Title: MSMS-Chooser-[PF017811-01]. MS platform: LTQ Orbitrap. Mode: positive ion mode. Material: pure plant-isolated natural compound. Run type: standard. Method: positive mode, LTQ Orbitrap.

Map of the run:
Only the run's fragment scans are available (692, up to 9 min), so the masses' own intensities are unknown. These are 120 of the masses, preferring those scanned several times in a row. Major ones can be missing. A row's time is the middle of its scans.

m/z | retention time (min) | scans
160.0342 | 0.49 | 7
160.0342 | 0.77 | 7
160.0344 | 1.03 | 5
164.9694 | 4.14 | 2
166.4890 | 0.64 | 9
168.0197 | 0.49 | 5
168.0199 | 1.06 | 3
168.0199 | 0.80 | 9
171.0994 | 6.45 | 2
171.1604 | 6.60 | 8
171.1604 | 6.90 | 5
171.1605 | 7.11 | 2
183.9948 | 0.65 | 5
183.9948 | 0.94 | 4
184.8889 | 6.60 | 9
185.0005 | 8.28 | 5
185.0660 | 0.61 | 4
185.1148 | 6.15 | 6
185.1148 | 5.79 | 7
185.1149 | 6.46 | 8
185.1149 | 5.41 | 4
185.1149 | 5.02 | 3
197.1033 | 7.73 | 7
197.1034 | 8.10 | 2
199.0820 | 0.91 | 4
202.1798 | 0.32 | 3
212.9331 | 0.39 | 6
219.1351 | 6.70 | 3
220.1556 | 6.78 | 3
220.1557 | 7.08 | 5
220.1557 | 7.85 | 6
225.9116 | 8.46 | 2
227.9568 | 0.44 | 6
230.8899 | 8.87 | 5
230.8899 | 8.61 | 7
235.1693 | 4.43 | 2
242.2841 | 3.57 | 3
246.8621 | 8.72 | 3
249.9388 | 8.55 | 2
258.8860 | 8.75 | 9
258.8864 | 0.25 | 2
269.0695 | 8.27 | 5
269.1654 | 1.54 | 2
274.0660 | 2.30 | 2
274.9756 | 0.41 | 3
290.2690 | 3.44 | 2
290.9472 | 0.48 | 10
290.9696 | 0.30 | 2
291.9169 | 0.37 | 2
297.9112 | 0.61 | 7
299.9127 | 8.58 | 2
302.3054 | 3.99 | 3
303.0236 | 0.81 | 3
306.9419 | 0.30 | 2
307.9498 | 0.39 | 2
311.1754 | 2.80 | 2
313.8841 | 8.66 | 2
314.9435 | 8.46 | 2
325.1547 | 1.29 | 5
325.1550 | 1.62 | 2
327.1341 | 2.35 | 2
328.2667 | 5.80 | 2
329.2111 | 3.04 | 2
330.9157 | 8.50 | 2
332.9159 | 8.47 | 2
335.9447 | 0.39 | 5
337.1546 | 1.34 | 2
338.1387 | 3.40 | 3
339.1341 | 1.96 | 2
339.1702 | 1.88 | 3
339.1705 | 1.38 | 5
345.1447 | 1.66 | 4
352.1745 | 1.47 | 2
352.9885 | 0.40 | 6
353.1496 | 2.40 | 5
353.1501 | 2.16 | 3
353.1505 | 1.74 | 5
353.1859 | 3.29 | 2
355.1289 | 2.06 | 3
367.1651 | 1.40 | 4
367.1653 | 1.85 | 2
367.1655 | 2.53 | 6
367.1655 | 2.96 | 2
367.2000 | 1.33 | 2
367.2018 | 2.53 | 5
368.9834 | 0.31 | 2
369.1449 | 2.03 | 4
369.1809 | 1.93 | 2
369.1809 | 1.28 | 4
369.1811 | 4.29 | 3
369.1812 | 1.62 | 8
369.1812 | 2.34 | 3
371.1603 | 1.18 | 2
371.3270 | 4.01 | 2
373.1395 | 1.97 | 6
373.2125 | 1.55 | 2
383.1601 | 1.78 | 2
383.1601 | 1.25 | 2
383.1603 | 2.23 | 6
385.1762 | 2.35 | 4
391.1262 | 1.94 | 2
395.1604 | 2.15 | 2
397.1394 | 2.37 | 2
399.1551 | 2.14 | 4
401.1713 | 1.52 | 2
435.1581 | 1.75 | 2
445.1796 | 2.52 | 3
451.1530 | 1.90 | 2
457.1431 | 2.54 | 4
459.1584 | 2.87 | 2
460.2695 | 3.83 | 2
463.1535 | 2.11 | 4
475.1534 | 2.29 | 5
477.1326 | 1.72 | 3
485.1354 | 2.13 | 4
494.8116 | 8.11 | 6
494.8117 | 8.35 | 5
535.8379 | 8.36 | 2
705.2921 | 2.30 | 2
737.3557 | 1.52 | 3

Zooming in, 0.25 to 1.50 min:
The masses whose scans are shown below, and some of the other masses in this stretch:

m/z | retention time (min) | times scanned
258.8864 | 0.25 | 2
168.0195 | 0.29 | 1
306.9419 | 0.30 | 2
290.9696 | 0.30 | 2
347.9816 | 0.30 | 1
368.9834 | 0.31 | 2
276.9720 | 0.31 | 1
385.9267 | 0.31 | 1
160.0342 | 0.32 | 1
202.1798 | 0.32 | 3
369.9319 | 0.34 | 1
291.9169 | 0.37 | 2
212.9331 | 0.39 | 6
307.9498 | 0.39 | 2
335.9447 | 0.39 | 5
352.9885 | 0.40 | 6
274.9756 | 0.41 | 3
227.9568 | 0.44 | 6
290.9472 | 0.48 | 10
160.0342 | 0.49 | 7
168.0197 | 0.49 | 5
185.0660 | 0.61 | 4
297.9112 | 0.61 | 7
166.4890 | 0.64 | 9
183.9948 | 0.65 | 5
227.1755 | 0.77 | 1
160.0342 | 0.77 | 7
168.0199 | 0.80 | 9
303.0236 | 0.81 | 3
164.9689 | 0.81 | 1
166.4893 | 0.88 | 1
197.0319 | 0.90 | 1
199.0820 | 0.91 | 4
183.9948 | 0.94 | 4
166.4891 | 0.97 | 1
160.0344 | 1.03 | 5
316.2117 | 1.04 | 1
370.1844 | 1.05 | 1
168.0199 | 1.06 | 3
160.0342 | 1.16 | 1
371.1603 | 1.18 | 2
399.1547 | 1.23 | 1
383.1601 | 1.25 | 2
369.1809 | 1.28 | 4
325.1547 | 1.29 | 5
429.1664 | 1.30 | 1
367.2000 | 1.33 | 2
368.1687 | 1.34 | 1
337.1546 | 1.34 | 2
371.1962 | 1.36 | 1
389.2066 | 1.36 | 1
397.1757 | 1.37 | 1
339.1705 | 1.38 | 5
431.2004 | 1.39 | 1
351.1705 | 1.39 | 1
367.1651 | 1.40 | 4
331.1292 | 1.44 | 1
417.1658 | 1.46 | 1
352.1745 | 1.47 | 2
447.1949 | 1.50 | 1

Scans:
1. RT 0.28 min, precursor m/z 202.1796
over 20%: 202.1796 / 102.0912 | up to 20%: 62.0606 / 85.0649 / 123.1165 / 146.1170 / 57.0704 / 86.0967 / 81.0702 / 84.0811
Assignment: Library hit: 4-Hydroxy-1-(2-hydroxyethyl)-2,2,6,6-tetramethylpiperidine; C11H23NO2; [M+H]+; CC1(C)CC(O)CC(C)(C)N1CCO.
Peak assignments:
- 62.0606 C2H8NO+
- 81.0702 C6H9+
- 84.0811 C5H10N+ tetrahydropyridinium (piperidine type)
- 85.0649 C5H9O+
- 102.0912 C5H12NO+
- 123.1165 C9H15+
- 146.1170 C7H16NO2+ loss of C4H8
- 202.1796 C11H24NO2+ precursor

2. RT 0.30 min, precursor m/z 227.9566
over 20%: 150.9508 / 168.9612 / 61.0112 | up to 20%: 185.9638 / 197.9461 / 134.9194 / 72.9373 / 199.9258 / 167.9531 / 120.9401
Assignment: Reads as inorganic or metal-containing ion. Confidence 0.80.

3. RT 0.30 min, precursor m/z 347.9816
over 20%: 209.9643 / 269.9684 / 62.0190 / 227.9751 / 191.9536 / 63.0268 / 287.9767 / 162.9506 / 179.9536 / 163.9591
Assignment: Reads as inorganic or metal-containing ion. Confidence 0.80.

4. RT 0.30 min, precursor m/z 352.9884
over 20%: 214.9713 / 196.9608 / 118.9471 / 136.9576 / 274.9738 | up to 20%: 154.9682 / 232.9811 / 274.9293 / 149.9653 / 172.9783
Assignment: Reads as inorganic or metal-containing ion. Confidence 0.80.

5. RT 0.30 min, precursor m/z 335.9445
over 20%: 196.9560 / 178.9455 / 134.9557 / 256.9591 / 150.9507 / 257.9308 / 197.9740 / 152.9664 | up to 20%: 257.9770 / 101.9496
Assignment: Reads as inorganic or metal-containing ion. Confidence 0.80.

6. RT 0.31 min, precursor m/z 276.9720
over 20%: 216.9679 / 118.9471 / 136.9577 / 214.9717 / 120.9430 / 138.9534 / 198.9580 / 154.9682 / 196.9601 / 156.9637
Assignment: Reads as inorganic or metal-containing ion. Confidence 0.80.

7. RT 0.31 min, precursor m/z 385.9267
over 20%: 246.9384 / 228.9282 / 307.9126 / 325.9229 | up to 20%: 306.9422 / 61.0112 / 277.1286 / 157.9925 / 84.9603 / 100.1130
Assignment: Reads as inorganic or metal-containing ion. Confidence 0.80.

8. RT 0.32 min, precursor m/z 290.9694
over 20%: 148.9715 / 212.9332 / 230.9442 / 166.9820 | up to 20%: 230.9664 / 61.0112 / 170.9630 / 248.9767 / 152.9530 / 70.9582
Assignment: Reads as inorganic or metal-containing ion. Confidence 0.80.

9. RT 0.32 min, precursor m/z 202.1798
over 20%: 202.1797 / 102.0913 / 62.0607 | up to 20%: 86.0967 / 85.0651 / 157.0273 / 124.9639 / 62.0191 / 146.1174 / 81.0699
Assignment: [M+H]+ of 4-Hydroxy-1-(2-hydroxyethyl)-2,2,6,6-tetramethylpiperidine (C11H23NO2); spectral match. CC1(C)CC(O)CC(C)(C)N1CCO.
Peak assignments:
- 62.0607 C2H8NO+
- 81.0699 C6H9+
- 85.0651 C5H9O+
- 102.0913 C5H12NO+
- 146.1174 C7H16NO2+ loss of C4H8
- 202.1797 C11H24NO2+ precursor

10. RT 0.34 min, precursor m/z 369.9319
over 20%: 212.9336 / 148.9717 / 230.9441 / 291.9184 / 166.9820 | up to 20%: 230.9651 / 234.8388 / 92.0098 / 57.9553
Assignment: Reads as inorganic or metal-containing ion. Confidence 0.80.

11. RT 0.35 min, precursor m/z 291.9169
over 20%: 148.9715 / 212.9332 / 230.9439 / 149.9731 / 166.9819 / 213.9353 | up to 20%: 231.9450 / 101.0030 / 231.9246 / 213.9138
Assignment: Reads as inorganic or metal-containing ion. Confidence 0.80.

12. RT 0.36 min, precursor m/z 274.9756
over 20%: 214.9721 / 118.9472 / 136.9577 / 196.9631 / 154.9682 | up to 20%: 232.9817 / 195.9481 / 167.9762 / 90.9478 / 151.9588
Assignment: Reads as inorganic or metal-containing ion. Confidence 0.80.

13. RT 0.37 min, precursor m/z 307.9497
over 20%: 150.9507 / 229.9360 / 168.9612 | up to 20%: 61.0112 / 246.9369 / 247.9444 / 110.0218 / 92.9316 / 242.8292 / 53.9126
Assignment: Reads as inorganic or metal-containing ion. Confidence 0.80.

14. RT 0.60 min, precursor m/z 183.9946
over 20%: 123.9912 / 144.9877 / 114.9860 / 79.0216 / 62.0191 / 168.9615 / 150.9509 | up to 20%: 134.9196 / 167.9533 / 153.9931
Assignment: Reads as inorganic or metal-containing ion. Confidence 0.80.

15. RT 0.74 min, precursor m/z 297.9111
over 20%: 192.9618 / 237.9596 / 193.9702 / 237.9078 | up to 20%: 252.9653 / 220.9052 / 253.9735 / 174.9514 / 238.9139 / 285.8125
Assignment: Reads as inorganic or metal-containing ion. Confidence 0.80.

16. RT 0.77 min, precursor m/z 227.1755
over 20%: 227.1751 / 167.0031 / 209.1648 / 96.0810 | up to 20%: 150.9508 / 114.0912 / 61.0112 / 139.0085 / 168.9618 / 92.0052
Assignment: Composition C12H23N2O2+; not identified further.

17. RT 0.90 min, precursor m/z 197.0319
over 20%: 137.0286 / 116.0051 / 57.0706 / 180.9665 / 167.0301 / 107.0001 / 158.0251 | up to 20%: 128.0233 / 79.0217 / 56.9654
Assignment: Formula: undetermined. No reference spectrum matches.

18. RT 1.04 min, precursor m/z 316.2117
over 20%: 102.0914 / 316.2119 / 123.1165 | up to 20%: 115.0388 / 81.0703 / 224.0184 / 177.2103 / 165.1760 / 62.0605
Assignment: C16H30NO5+; most likely C16H29NO5 as [M+H]+. No structure assigned. Confidence 0.89. Likely class: Fatty Acyls.
Possible structures for C16H29NO5 [M+H]+ (probability):
- COC(=O)CCC(=O)OCCN1C(C)(C)CC(O)CC1(C)C (11%)
- CC1(C)CC(OC(=O)CCCC(=O)O)CC(C)(C)N1CCO (in silico) (3%)
- COC(=O)CCC(=O)OC1CC(C)(C)N(CCO)C(C)(C)C1 (in silico) (3%)
- not listed (83%)
Peak assignments:
- 62.0605 C2H8NO+
- 81.0703 C6H9+
- 102.0914 C5H12NO+
- 115.0388 C5H7O3+
- 123.1165 C9H15+
- 316.2119 C16H30NO5+ precursor

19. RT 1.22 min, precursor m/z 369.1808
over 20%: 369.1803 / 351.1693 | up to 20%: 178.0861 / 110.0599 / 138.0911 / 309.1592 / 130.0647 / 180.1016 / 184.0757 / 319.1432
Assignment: C21H25N2O4+; most likely C21H24N2O4 as [M+H]+. No structure assigned. Confidence 0.96. Likely class: Vobasan alkaloids.
Peak assignments:
- 110.0599 C6H8NO+
- 130.0647 C9H8N+
- 138.0911 C8H12NO+
- 178.0861 C10H12NO2+
- 180.1016 C10H14NO2+
- 184.0757 C12H10NO+
- 309.1592 C19H21N2O2+ loss of C2H4O2
- 319.1432 C20H19N2O2+
- 351.1693 C21H23N2O3+ loss of H2O
- 369.1803 C21H25N2O4+ precursor

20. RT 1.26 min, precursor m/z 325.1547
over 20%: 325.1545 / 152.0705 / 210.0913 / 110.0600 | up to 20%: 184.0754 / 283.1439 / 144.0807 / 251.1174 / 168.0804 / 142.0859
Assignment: Precursor loses C2H2O to 283.1439. Ranked ion formulas (unconfirmed): C19H21N2O3+, score 0.74. If right, neutral C19H20N2O3, [M+H]+. Assuming C19H21N2O3+: fragments: 283.1439 C17H19N2O2+, 251.1174 C16H15N2O+, 210.0913 C14H12NO+, 184.0754 C12H10NO+, 168.0804 C12H10N+, 152.0705 C8H10NO2+, 144.0807 C10H10N+, 142.0859 C7H12NO2+, 110.0600 C6H8NO+. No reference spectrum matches.

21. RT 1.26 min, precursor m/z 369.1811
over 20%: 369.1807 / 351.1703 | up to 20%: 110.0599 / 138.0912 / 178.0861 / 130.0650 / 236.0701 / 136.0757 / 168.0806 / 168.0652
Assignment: C21H25N2O4+; most likely C21H24N2O4 as [M+H]+. No structure assigned. Confidence 0.96.
Peak assignments:
- 110.0599 C6H8NO+
- 130.0650 C9H8N+
- 136.0757 C8H10NO+
- 138.0912 C8H12NO+
- 168.0652 C8H10NO3+
- 168.0806 C12H10N+
- 178.0861 C10H12NO2+
- 236.0701 C15H10NO2+
- 351.1703 C21H23N2O3+ loss of H2O
- 369.1807 C21H25N2O4+ precursor

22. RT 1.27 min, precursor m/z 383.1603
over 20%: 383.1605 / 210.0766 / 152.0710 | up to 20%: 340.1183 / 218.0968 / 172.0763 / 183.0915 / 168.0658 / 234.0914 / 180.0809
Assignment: Tentative composition C21H23N2O5+. Confidence 0.59.
Peak assignments:
- 152.0710 C8H10NO2+
- 168.0658 C8H10NO3+
- 172.0763 C11H10NO+
- 180.0809 C13H10N+
- 183.0915 C12H11N2+
- 210.0766 C10H12NO4+
- 218.0968 C16H12N+
- 234.0914 C16H12NO+
- 340.1183 C19H18NO5+ loss of C2H5N
- 383.1605 C21H23N2O5+ precursor

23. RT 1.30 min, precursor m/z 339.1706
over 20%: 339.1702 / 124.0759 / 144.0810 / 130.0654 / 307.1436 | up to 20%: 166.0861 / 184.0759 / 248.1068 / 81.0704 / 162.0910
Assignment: Best formula C20H22N2O3 as [M+H]+; not identified further.
Peak assignments:
- 81.0704 C6H9+
- 124.0759 C7H10NO+
- 130.0654 C9H8N+
- 144.0810 C10H10N+
- 162.0910 C10H12NO+
- 166.0861 C9H12NO2+
- 184.0759 C12H10NO+
- 248.1068 C17H14NO+ loss of C3H9NO2
- 307.1436 C19H19N2O2+ loss of CH4O
- 339.1702 C20H23N2O3+ precursor

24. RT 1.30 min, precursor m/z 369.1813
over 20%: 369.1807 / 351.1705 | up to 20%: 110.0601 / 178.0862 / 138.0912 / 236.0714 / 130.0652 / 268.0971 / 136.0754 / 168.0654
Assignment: C21H25N2O4+; most likely C21H24N2O4 as [M+H]+. No structure assigned. Confidence 0.96. Likely class: Vobasan alkaloids.
Peak assignments:
- 110.0601 C6H8NO+
- 130.0652 C9H8N+
- 136.0754 C8H10NO+
- 138.0912 C8H12NO+
- 168.0654 C8H10NO3+
- 178.0862 C10H12NO2+
- 236.0714 C15H10NO2+
- 268.0971 C16H14NO3+
- 351.1705 C21H23N2O3+ loss of H2O
- 369.1807 C21H25N2O4+ precursor

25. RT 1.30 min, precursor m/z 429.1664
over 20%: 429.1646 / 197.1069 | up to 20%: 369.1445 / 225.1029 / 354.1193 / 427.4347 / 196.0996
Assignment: Tentative composition C22H25N2O7+. This scan alone may not settle the call. Confidence 0.89.
Peak assignments:
- 196.0996 C13H12N2+•
- 197.1069 C13H13N2+
- 225.1029 C14H13N2O+
- 354.1193 C19H18N2O5+•
- 369.1445 C20H21N2O5+ loss of C2H4O2
- 429.1646 C22H25N2O7+ precursor

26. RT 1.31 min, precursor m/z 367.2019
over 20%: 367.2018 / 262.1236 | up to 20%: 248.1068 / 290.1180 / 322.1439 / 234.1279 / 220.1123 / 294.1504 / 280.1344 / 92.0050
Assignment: Composition C22H27N2O3+; not identified further. Confidence 1.00.
Possible structures (probability):
- CC=C(CN(C)C)C1CC(=O)c2[nH]c3ccccc3c2C=CC1C(=O)OC as [M+H]+ (20%)
- CC=C1C[N+](C)(C)C2Cc3c([nH]c4ccccc34)C(=O)CC1C2C(=O)OC as [M]+ (in silico) (7%)
- not listed (73%)
Peak assignments:
- 220.1123 C16H14N+
- 234.1279 C17H16N+
- 248.1068 C17H14NO+
- 262.1236 C18H16NO+
- 280.1344 C18H18NO2+ loss of C4H9NO
- 290.1180 C19H16NO2+
- 322.1439 C20H20NO3+ loss of C2H7N
- 367.2018 C22H27N2O3+ precursor

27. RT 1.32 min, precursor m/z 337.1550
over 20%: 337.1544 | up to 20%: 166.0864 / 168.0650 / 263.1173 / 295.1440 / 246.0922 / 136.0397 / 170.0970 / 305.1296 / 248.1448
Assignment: C20H21N2O3+; most likely C20H20N2O3 as [M+H]+. No structure assigned. This scan alone may not settle the call. Confidence 0.89.
Peak assignments:
- 136.0397 C7H6NO2+
- 166.0864 C9H12NO2+
- 168.0650 C8H10NO3+
- 170.0970 C12H12N+
- 246.0922 C17H12NO+ loss of C3H9NO2
- 263.1173 C17H15N2O+ loss of C3H6O2
- 295.1440 C18H19N2O2+ loss of C2H2O
- 305.1296 C19H17N2O2+ loss of CH4O
- 337.1544 C20H21N2O3+ precursor

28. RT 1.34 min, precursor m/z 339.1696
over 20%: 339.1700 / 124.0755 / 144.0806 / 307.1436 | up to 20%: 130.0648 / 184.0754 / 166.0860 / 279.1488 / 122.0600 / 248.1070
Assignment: Ion C20H23N2O3+; neutral C20H22N2O3, RDBE 11; structure open.
Peak assignments:
- 122.0600 C7H8NO+
- 124.0755 C7H10NO+
- 130.0648 C9H8N+
- 144.0806 C10H10N+
- 166.0860 C9H12NO2+
- 184.0754 C12H10NO+
- 248.1070 C17H14NO+ loss of C3H9NO2
- 279.1488 C18H19N2O+ loss of C2H4O2
- 307.1436 C19H19N2O2+ loss of CH4O
- 339.1700 C20H23N2O3+ precursor

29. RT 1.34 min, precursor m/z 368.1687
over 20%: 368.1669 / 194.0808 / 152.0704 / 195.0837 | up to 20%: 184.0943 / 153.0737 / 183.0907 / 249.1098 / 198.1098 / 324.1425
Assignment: Composition C21H23N2O4+; not identified further. The selected precursor is its M+1 isotope peak.

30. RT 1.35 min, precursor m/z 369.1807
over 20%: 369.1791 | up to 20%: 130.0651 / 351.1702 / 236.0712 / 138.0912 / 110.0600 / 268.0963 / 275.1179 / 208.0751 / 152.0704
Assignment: C21H25N2O4+; most likely C21H24N2O4 as [M+H]+. No structure assigned. Confidence 0.93. Likely class: Vobasan alkaloids.
Peak assignments:
- 110.0600 C6H8NO+
- 130.0651 C9H8N+
- 138.0912 C8H12NO+
- 152.0704 C8H10NO2+
- 208.0751 C14H10NO+
- 236.0712 C15H10NO2+
- 268.0963 C16H14NO3+
- 275.1179 C18H15N2O+
- 351.1702 C21H23N2O3+ loss of H2O
- 369.1791 C21H25N2O4+ precursor

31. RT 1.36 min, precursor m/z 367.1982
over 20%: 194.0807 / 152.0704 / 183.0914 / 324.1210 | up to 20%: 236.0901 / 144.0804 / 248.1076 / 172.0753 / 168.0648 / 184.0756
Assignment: Low-mass fragments fit 144.0804 C10H10N+. Formula: undetermined. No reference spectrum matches.

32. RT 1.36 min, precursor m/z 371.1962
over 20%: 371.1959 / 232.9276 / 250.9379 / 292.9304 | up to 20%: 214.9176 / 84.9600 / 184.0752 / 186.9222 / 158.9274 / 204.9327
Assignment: Tentative composition C21H27N2O4+. This ion alone may not settle the call. Some main peaks are unassigned, so the spectrum may be mixed.

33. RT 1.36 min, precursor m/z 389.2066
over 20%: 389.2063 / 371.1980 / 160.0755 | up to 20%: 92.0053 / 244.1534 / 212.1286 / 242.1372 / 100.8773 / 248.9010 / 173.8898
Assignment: Tentative composition C21H29N2O5+. Confidence 0.80.
Possible structures for C21H28N2O5 [M+H]+ (probability):
- COCC(=O)N1CCC(CC(=O)O)C(CC2=NCCc3cc(OC)ccc32)C1 (10%)
- COc1cc2c(cc1OC)C(CC1CN(C(C)=O)CCC1CC(=O)O)=NCC2 (7%)
- not listed (83%)
Peak assignments:
- 160.0755 C10H10NO+
- 212.1286 C11H18NO3+
- 244.1534 C12H22NO4+
- 371.1980 C21H27N2O4+ loss of H2O
- 389.2063 C21H29N2O5+ precursor

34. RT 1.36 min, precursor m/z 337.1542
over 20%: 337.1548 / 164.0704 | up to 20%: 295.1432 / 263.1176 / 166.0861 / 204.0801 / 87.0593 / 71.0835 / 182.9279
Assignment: C20H21N2O3+; most likely C20H20N2O3 as [M+H]+. No structure assigned. Confidence 0.93.
Peak assignments:
- 164.0704 C9H10NO2+
- 166.0861 C9H12NO2+
- 204.0801 C15H10N+
- 263.1176 C17H15N2O+ loss of C3H6O2
- 295.1432 C18H19N2O2+ loss of C2H2O
- 337.1548 C20H21N2O3+ precursor

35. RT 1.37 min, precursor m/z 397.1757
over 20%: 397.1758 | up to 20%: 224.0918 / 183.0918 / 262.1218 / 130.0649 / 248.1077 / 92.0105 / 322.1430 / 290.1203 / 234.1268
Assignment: Tentative composition C22H25N2O5+. This scan alone may not settle the call. Confidence 0.75.
Peak assignments:
- 130.0649 C9H8N+
- 183.0918 C12H11N2+
- 224.0918 C11H14NO4+
- 234.1268 C17H16N+
- 248.1077 C17H14NO+
- 262.1218 C18H16NO+
- 322.1430 C20H20NO3+ loss of C2H5NO2
- 397.1758 C22H25N2O5+ precursor

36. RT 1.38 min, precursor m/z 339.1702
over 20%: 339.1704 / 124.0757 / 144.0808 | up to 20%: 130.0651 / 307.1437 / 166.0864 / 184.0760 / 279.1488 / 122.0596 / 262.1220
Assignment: Formula only (level 4): C20H22N2O3, [M+H]+.
Peak assignments:
- 122.0596 C7H8NO+
- 124.0757 C7H10NO+
- 130.0651 C9H8N+
- 144.0808 C10H10N+
- 166.0864 C9H12NO2+
- 184.0760 C12H10NO+
- 262.1220 C18H16NO+ loss of C2H7NO2
- 279.1488 C18H19N2O+ loss of C2H4O2
- 307.1437 C19H19N2O2+ loss of CH4O
- 339.1704 C20H23N2O3+ precursor

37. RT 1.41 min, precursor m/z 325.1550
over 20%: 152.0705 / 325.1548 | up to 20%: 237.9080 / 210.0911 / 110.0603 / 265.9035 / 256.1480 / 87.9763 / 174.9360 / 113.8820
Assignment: Tentative composition C19H21N2O3+. Confidence 0.65.
Peak assignments:
- 110.0603 C6H8NO+
- 152.0705 C8H10NO2+
- 210.0911 C14H12NO+
- 325.1548 C19H21N2O3+ precursor

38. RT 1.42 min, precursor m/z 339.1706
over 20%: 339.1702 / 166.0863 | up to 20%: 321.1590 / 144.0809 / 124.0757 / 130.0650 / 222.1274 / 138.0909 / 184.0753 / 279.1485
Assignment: C20H23N2O3+; most likely C20H22N2O3 as [M+H]+. No structure assigned. Confidence 0.83.
Possible structures for C20H22N2O3 [M+H]+ (probability):
- Perivine, CC=C1CNC2Cc3c([nH]c4ccccc34)C(=O)CC1C2C(=O)OC (10%)
- CC=C1CN2C3Cc4c([nH]c5ccccc45)C2(O)CC1C3C(=O)OC (6%)
- not listed (84%)
Peak assignments:
- 124.0757 C7H10NO+
- 130.0650 C9H8N+
- 138.0909 C8H12NO+
- 144.0809 C10H10N+
- 166.0863 C9H12NO2+
- 184.0753 C12H10NO+
- 222.1274 C16H16N+
- 279.1485 C18H19N2O+ loss of C2H4O2
- 321.1590 C20H21N2O2+ loss of H2O
- 339.1702 C20H23N2O3+ precursor

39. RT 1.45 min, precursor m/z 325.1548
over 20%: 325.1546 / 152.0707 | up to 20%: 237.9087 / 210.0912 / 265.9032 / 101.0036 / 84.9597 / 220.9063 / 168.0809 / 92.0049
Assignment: Tentative composition C19H21N2O3+. Confidence 0.65.
Peak assignments:
- 152.0707 C8H10NO2+
- 168.0809 C12H10N+
- 210.0912 C14H12NO+
- 325.1546 C19H21N2O3+ precursor

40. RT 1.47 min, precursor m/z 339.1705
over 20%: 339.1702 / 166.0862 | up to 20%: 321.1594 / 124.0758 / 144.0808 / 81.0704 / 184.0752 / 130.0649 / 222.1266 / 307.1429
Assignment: C20H23N2O3+; most likely C20H22N2O3 as [M+H]+. No structure assigned. Confidence 0.85.
Possible structures for C20H22N2O3 [M+H]+ (probability):
- Perivine, CC=C1CNC2Cc3c([nH]c4ccccc34)C(=O)CC1C2C(=O)OC (10%)
- CC=C1CN2C3Cc4c([nH]c5ccccc45)C2(O)CC1C3C(=O)OC (6%)
- not listed (84%)
Peak assignments:
- 81.0704 C6H9+
- 124.0758 C7H10NO+
- 130.0649 C9H8N+
- 144.0808 C10H10N+
- 166.0862 C9H12NO2+
- 184.0752 C12H10NO+
- 222.1266 C16H16N+
- 307.1429 C19H19N2O2+ loss of CH4O
- 321.1594 C20H21N2O2+ loss of H2O
- 339.1702 C20H23N2O3+ precursor

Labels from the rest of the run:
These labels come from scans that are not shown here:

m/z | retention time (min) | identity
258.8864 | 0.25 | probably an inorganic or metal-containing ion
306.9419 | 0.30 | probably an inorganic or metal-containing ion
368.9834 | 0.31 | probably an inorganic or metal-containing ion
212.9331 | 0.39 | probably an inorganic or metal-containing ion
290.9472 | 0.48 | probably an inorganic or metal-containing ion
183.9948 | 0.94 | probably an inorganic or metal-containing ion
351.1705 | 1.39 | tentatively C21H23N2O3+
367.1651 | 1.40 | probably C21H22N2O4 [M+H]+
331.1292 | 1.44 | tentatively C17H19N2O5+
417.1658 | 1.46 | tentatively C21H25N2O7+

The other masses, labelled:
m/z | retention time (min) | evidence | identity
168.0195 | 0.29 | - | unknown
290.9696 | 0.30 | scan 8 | probably an inorganic or metal-containing ion
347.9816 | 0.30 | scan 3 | probably an inorganic or metal-containing ion
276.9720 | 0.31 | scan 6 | probably an inorganic or metal-containing ion
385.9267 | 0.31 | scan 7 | probably an inorganic or metal-containing ion
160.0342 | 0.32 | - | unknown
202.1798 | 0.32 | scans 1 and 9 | putatively 4-Hydroxy-1-(2-hydroxyethyl)-2,2,6,6-tetramethylpiperidine, C11H23NO2 [M+H]+, usually a lab contaminant
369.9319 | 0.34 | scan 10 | probably an inorganic or metal-containing ion
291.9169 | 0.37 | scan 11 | probably an inorganic or metal-containing ion
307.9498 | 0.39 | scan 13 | probably an inorganic or metal-containing ion
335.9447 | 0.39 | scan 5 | probably an inorganic or metal-containing ion
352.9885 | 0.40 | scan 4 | probably an inorganic or metal-containing ion
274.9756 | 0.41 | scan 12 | probably an inorganic or metal-containing ion
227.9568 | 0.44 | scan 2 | probably an inorganic or metal-containing ion
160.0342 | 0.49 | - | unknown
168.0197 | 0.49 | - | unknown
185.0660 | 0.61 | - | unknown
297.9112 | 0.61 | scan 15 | probably an inorganic or metal-containing ion
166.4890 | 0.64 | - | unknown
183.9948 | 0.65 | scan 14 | probably an inorganic or metal-containing ion
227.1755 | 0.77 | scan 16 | probably C12H23N2O2+
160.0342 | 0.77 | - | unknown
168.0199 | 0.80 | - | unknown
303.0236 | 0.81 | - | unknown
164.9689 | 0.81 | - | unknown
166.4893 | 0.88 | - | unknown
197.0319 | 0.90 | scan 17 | unknown
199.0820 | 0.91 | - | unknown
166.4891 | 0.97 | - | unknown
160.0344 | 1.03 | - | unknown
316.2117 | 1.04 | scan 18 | probably C16H29NO5 [M+H]+
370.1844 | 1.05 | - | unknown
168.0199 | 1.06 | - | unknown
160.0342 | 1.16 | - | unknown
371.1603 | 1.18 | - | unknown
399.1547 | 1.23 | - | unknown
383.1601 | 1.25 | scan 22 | tentatively C21H23N2O5+
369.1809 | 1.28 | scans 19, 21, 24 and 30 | probably C21H24N2O4 [M+H]+
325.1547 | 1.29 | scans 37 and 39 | tentatively C19H21N2O3+
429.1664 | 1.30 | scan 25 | tentatively C22H25N2O7+
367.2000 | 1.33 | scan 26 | C22H27N2O3+
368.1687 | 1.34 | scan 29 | perhaps an isotope peak of C21H23N2O4+
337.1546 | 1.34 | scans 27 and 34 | probably C20H20N2O3 [M+H]+
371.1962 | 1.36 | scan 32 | tentatively C21H27N2O4+ (the spectrum may be mixed)
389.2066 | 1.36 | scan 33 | tentatively C21H29N2O5+
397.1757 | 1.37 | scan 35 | tentatively C22H25N2O5+
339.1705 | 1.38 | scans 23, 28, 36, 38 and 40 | probably C20H22N2O3 [M+H]+
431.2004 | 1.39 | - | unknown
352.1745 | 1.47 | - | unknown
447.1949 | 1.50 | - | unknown